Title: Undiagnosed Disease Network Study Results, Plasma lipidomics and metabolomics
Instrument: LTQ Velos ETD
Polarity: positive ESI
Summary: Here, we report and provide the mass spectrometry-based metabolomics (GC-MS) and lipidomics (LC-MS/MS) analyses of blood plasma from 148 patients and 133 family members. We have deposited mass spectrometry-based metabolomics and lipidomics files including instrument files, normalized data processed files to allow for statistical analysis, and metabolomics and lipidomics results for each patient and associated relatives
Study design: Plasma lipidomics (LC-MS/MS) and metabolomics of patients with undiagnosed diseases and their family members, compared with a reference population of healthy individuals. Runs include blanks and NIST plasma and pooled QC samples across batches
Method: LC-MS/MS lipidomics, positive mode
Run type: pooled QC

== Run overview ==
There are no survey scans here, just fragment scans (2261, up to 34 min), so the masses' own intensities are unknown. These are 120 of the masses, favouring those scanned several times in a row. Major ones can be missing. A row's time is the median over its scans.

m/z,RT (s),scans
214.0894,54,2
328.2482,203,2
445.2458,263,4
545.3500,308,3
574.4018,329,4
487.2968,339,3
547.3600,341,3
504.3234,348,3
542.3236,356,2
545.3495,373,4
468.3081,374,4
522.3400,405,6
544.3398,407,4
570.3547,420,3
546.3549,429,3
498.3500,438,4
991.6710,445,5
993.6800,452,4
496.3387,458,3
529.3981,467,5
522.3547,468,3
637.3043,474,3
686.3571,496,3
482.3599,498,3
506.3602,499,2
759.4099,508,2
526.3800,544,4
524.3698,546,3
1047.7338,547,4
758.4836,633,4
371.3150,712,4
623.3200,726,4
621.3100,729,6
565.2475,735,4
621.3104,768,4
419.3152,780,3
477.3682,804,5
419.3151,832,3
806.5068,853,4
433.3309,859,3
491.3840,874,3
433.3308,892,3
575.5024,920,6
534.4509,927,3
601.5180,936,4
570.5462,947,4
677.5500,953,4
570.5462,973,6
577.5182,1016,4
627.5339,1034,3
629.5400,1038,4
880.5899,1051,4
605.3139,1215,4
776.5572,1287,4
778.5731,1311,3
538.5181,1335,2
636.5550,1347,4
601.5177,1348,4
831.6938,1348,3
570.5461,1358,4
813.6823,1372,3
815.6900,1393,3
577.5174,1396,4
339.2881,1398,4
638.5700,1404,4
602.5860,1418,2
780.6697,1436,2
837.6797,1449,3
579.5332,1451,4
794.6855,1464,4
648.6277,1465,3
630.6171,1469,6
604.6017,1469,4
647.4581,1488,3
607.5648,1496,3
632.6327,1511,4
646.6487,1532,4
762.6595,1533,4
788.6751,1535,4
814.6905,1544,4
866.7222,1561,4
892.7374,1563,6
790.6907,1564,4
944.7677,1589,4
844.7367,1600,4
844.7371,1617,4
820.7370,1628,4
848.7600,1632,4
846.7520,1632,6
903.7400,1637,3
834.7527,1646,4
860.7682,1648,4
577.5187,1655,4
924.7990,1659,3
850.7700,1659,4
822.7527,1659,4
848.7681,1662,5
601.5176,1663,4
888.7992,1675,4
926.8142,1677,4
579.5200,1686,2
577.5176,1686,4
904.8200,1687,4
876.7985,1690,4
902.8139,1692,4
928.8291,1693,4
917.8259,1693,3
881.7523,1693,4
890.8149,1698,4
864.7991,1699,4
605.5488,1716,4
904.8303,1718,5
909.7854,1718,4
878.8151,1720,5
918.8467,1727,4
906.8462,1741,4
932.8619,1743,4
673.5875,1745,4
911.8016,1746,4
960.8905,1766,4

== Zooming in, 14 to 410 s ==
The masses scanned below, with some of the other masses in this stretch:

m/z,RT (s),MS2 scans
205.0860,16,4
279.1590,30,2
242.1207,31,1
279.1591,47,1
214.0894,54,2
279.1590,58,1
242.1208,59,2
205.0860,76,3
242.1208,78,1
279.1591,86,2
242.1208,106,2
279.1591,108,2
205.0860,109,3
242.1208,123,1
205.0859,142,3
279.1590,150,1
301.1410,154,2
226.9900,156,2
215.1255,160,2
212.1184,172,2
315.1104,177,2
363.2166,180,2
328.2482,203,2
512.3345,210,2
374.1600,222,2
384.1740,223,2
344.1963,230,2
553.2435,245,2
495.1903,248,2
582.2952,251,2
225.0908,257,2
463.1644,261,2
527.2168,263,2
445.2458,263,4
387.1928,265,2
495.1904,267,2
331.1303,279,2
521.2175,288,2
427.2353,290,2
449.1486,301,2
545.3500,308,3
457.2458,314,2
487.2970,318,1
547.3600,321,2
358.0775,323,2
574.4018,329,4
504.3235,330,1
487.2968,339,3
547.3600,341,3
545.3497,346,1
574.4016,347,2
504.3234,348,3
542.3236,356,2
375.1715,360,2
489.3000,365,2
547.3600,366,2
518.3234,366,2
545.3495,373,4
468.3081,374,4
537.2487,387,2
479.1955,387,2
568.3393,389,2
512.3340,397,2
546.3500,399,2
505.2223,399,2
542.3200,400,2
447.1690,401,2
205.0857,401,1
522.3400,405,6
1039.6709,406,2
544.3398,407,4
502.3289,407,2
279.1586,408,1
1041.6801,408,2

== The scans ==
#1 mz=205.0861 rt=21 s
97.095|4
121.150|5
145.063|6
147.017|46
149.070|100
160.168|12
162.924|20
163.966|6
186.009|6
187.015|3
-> Reads as inorganic or metal-containing ion. A better scan would help confirm this. Confidence 0.78.

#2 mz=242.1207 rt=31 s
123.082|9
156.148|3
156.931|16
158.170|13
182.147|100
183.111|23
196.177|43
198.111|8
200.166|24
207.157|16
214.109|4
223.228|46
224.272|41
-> Tentative composition C12H20NO2S+. A better scan would help confirm this. Much of the strong signal is not assigned to this ion.

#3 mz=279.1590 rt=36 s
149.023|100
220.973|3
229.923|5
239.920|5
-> Likely formula C16H22O4 ([M+H]+, ion C16H23O4+). Confidence 0.72. Class: Benzene and substituted derivatives. A better scan would help confirm this.
Ranked candidates for C16H22O4 [M+H]+: Dibutyl phthalate, CCCCOC(=O)c1ccccc1C(=O)OCCCC: 25% | Diisobutyl phthalate, CC(C)COC(=O)c1ccccc1C(=O)OCC(C)C: 7% | Octyl hydrogen phthalate, CCCCCCCCOC(=O)c1ccccc1C(=O)O: 5% | other: 63%

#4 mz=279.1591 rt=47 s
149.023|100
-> Likely formula C16H22O4 ([M+H]+, ion C16H23O4+). Confidence 0.85. Class: Benzene and substituted derivatives. A better scan would help confirm this.

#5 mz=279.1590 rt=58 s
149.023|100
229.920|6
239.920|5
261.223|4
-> Likely formula C16H22O4 ([M+H]+, ion C16H23O4+). Confidence 0.92. Class: Benzene and substituted derivatives.

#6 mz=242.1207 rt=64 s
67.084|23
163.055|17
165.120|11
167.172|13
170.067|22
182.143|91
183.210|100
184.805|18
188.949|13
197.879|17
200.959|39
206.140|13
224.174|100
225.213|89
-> Tentative composition C12H20NO2S+. A better scan would help confirm this. Much of the strong signal is not assigned to this ion.

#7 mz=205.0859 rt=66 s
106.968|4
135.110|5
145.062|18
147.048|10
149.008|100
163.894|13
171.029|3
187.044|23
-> Tentative composition C12H13O3+. A better scan would help confirm this. Much of the strong signal is not assigned to this ion.

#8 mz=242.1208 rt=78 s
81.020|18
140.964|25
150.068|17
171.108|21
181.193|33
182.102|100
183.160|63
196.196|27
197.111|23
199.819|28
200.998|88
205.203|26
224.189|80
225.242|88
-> Tentative composition C12H20NO2S+. A better scan would help confirm this. Much of the strong signal is not assigned to this ion.

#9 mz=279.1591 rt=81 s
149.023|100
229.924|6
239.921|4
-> Likely formula C16H22O4 ([M+H]+, ion C16H23O4+). Confidence 0.91. Class: Benzene and substituted derivatives. A better scan would help confirm this.

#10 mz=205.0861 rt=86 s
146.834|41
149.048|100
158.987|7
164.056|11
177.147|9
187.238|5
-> Tentative composition C12H13O3+. A better scan would help confirm this. Much of the strong signal is not assigned to this ion.

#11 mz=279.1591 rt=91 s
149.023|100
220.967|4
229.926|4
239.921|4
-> Likely formula C16H22O4 ([M+H]+, ion C16H23O4+). Confidence 0.92. Class: Benzene and substituted derivatives.

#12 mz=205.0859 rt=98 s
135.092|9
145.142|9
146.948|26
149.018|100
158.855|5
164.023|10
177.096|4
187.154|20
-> Reads as inorganic or metal-containing ion. A better scan would help confirm this. Confidence 0.78.

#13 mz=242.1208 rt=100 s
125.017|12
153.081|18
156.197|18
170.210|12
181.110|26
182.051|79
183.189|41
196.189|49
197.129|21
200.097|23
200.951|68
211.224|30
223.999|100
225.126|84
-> Tentative composition C12H20NO2S+. A better scan would help confirm this. Much of the strong signal is not assigned to this ion.

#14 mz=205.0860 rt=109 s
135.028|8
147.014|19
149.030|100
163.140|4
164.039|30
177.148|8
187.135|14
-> Tentative composition C12H13O3+. A better scan would help confirm this. Much of the strong signal is not assigned to this ion.

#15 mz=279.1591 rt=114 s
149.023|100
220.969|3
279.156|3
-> Likely formula C16H22O4 ([M+H]+, ion C16H23O4+). Confidence 0.90. Class: Benzene and substituted derivatives.

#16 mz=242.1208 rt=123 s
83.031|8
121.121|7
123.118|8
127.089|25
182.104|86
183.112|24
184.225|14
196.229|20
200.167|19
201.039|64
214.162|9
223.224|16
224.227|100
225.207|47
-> Tentative composition C12H20NO2S+. A better scan would help confirm this. Much of the strong signal is not assigned to this ion.

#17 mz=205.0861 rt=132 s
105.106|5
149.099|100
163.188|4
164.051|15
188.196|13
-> Tentative composition C12H13O3+. A better scan would help confirm this. Much of the strong signal is not assigned to this ion.

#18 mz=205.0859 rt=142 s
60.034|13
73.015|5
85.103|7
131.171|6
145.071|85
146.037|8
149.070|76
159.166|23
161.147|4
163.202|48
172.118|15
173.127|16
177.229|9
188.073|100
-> Tentative composition C12H13O3+. A better scan would help confirm this. Much of the strong signal is not assigned to this ion.

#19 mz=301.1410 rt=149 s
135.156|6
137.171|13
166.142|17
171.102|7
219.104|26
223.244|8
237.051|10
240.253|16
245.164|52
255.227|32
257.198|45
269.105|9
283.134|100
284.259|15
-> Ion formula C16H22NaO4+; adduct and structure open. Another ion of the same compound would help confirm this.

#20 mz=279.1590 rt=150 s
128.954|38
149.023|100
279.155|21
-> Likely formula C16H22O4 ([M+H]+, ion C16H23O4+). Confidence 0.96. Class: Benzene and substituted derivatives.

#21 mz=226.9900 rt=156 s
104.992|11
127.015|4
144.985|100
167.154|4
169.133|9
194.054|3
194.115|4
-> Reads as inorganic or metal-containing ion. Confidence 0.80.

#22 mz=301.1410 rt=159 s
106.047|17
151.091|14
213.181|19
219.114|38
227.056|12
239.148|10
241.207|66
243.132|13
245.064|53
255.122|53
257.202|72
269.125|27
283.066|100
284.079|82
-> Tentative composition C16H22NaO4+. Another ion of the same compound would help confirm this.

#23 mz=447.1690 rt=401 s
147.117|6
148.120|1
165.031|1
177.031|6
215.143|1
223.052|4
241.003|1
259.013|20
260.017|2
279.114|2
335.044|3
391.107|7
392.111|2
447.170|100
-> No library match. No formula scored well. Mass differences fit C4H8 to 391.107. Fragments with one fitting formula: 147.117 C11H15+.

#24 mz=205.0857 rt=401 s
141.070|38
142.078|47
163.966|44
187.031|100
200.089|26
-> Tentative composition C12H13O3+. A better scan would help confirm this.

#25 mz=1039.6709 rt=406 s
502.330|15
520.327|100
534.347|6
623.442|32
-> Tentative composition C52H101N2O14P2+. A better scan would help confirm this. Much of the strong signal is not assigned to this ion.

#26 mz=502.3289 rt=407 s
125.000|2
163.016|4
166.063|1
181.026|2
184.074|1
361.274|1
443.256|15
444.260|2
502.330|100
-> Fragment formulas: 443.256 C23H40O6P+, 163.016 C5H8O4P+, 125.000 C2H6O4P+. Tentative composition C26H49NO6P+. Confidence 0.88.

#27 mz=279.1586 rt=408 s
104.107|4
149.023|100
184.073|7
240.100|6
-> Tentatively Dibutyl phthalate, CCCCOC(=O)c1ccccc1C(=O)OCCCC or a related isomer (C16H22O4, [M+H]+). Confidence 0.51. Class: Benzene and substituted derivatives.

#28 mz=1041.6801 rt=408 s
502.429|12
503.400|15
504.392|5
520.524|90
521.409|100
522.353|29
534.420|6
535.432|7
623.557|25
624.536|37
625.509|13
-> Tentative composition C52H101N2O14P2+. The selected precursor is its M+2 isotope peak.

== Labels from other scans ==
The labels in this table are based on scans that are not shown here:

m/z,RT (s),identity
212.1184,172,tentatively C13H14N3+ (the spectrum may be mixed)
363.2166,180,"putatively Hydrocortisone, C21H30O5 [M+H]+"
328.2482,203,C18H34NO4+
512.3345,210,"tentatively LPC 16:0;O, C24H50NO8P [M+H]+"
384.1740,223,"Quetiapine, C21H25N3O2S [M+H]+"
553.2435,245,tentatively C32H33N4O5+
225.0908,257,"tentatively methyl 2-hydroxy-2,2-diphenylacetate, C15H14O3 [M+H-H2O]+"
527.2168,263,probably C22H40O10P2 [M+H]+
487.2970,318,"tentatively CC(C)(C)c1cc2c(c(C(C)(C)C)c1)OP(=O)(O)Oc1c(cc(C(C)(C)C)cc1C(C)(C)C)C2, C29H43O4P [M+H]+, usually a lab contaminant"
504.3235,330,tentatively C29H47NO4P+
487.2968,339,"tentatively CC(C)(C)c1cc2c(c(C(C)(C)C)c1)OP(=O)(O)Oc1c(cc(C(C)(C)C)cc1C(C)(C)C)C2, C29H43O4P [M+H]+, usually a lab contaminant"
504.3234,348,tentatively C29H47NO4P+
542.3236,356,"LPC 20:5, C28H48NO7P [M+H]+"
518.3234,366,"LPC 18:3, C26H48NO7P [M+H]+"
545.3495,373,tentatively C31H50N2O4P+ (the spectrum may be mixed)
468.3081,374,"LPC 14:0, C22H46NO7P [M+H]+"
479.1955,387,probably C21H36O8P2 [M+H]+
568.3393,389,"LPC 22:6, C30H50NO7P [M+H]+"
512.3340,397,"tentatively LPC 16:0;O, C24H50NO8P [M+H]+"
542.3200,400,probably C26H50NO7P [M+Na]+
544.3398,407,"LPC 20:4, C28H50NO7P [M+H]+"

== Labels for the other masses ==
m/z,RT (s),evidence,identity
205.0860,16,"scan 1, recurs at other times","probably an inorganic or metal-containing ion (perhaps background, or a peak's tail)"
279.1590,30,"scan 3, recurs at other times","probably C16H22O4 [M+H]+ (perhaps background, or a peak's tail)"
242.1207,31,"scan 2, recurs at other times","tentatively C12H20NO2S+ (the spectrum may be mixed) (perhaps background, or a peak's tail)"
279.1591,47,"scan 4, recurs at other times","probably C16H22O4 [M+H]+ (perhaps background, or a peak's tail)"
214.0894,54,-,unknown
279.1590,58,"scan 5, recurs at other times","probably C16H22O4 [M+H]+ (perhaps background, or a peak's tail)"
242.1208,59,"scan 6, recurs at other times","tentatively C12H20NO2S+ (the spectrum may be mixed) (perhaps background, or a peak's tail)"
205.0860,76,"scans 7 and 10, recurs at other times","tentatively C12H13O3+ (the spectrum may be mixed) (perhaps background, or a peak's tail)"
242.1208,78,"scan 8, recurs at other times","tentatively C12H20NO2S+ (the spectrum may be mixed) (perhaps background, or a peak's tail)"
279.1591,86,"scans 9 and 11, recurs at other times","probably C16H22O4 [M+H]+ (perhaps background, or a peak's tail)"
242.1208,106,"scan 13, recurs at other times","tentatively C12H20NO2S+ (the spectrum may be mixed) (perhaps background, or a peak's tail)"
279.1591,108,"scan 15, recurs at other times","probably C16H22O4 [M+H]+ (perhaps background, or a peak's tail)"
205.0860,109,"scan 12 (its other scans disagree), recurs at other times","probably an inorganic or metal-containing ion (perhaps background, or a peak's tail)"
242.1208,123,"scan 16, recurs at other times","tentatively C12H20NO2S+ (the spectrum may be mixed) (perhaps background, or a peak's tail)"
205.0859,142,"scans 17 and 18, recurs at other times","tentatively C12H13O3+ (the spectrum may be mixed) (perhaps background, or a peak's tail)"
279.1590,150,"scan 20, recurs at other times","probably C16H22O4 [M+H]+ (perhaps background, or a peak's tail)"
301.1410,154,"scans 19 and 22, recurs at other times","probably C16H22NaO4+ (perhaps background, or a peak's tail)"
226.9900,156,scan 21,probably an inorganic or metal-containing ion
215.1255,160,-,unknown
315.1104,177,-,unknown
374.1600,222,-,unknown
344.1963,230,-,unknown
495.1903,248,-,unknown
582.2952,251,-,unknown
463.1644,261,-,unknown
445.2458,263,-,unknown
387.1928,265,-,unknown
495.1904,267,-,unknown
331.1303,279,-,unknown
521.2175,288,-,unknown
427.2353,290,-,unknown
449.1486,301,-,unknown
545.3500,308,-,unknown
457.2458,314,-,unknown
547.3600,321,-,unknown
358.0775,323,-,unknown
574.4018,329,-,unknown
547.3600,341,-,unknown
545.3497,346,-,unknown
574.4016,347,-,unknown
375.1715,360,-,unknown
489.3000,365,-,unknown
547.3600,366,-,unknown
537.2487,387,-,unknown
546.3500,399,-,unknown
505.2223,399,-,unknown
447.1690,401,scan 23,unknown
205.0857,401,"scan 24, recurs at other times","tentatively C12H13O3+ (perhaps background, or a peak's tail)"
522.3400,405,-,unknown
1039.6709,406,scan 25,tentatively C52H101N2O14P2+ (the spectrum may be mixed)
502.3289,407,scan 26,tentatively C26H49NO6P+
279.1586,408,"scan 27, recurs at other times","tentatively Dibutyl phthalate or an isomer, C16H22O4 [M+H]+, usually a lab contaminant (perhaps background, or a peak's tail)"
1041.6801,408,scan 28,perhaps an isotope peak of C52H101N2O14P2+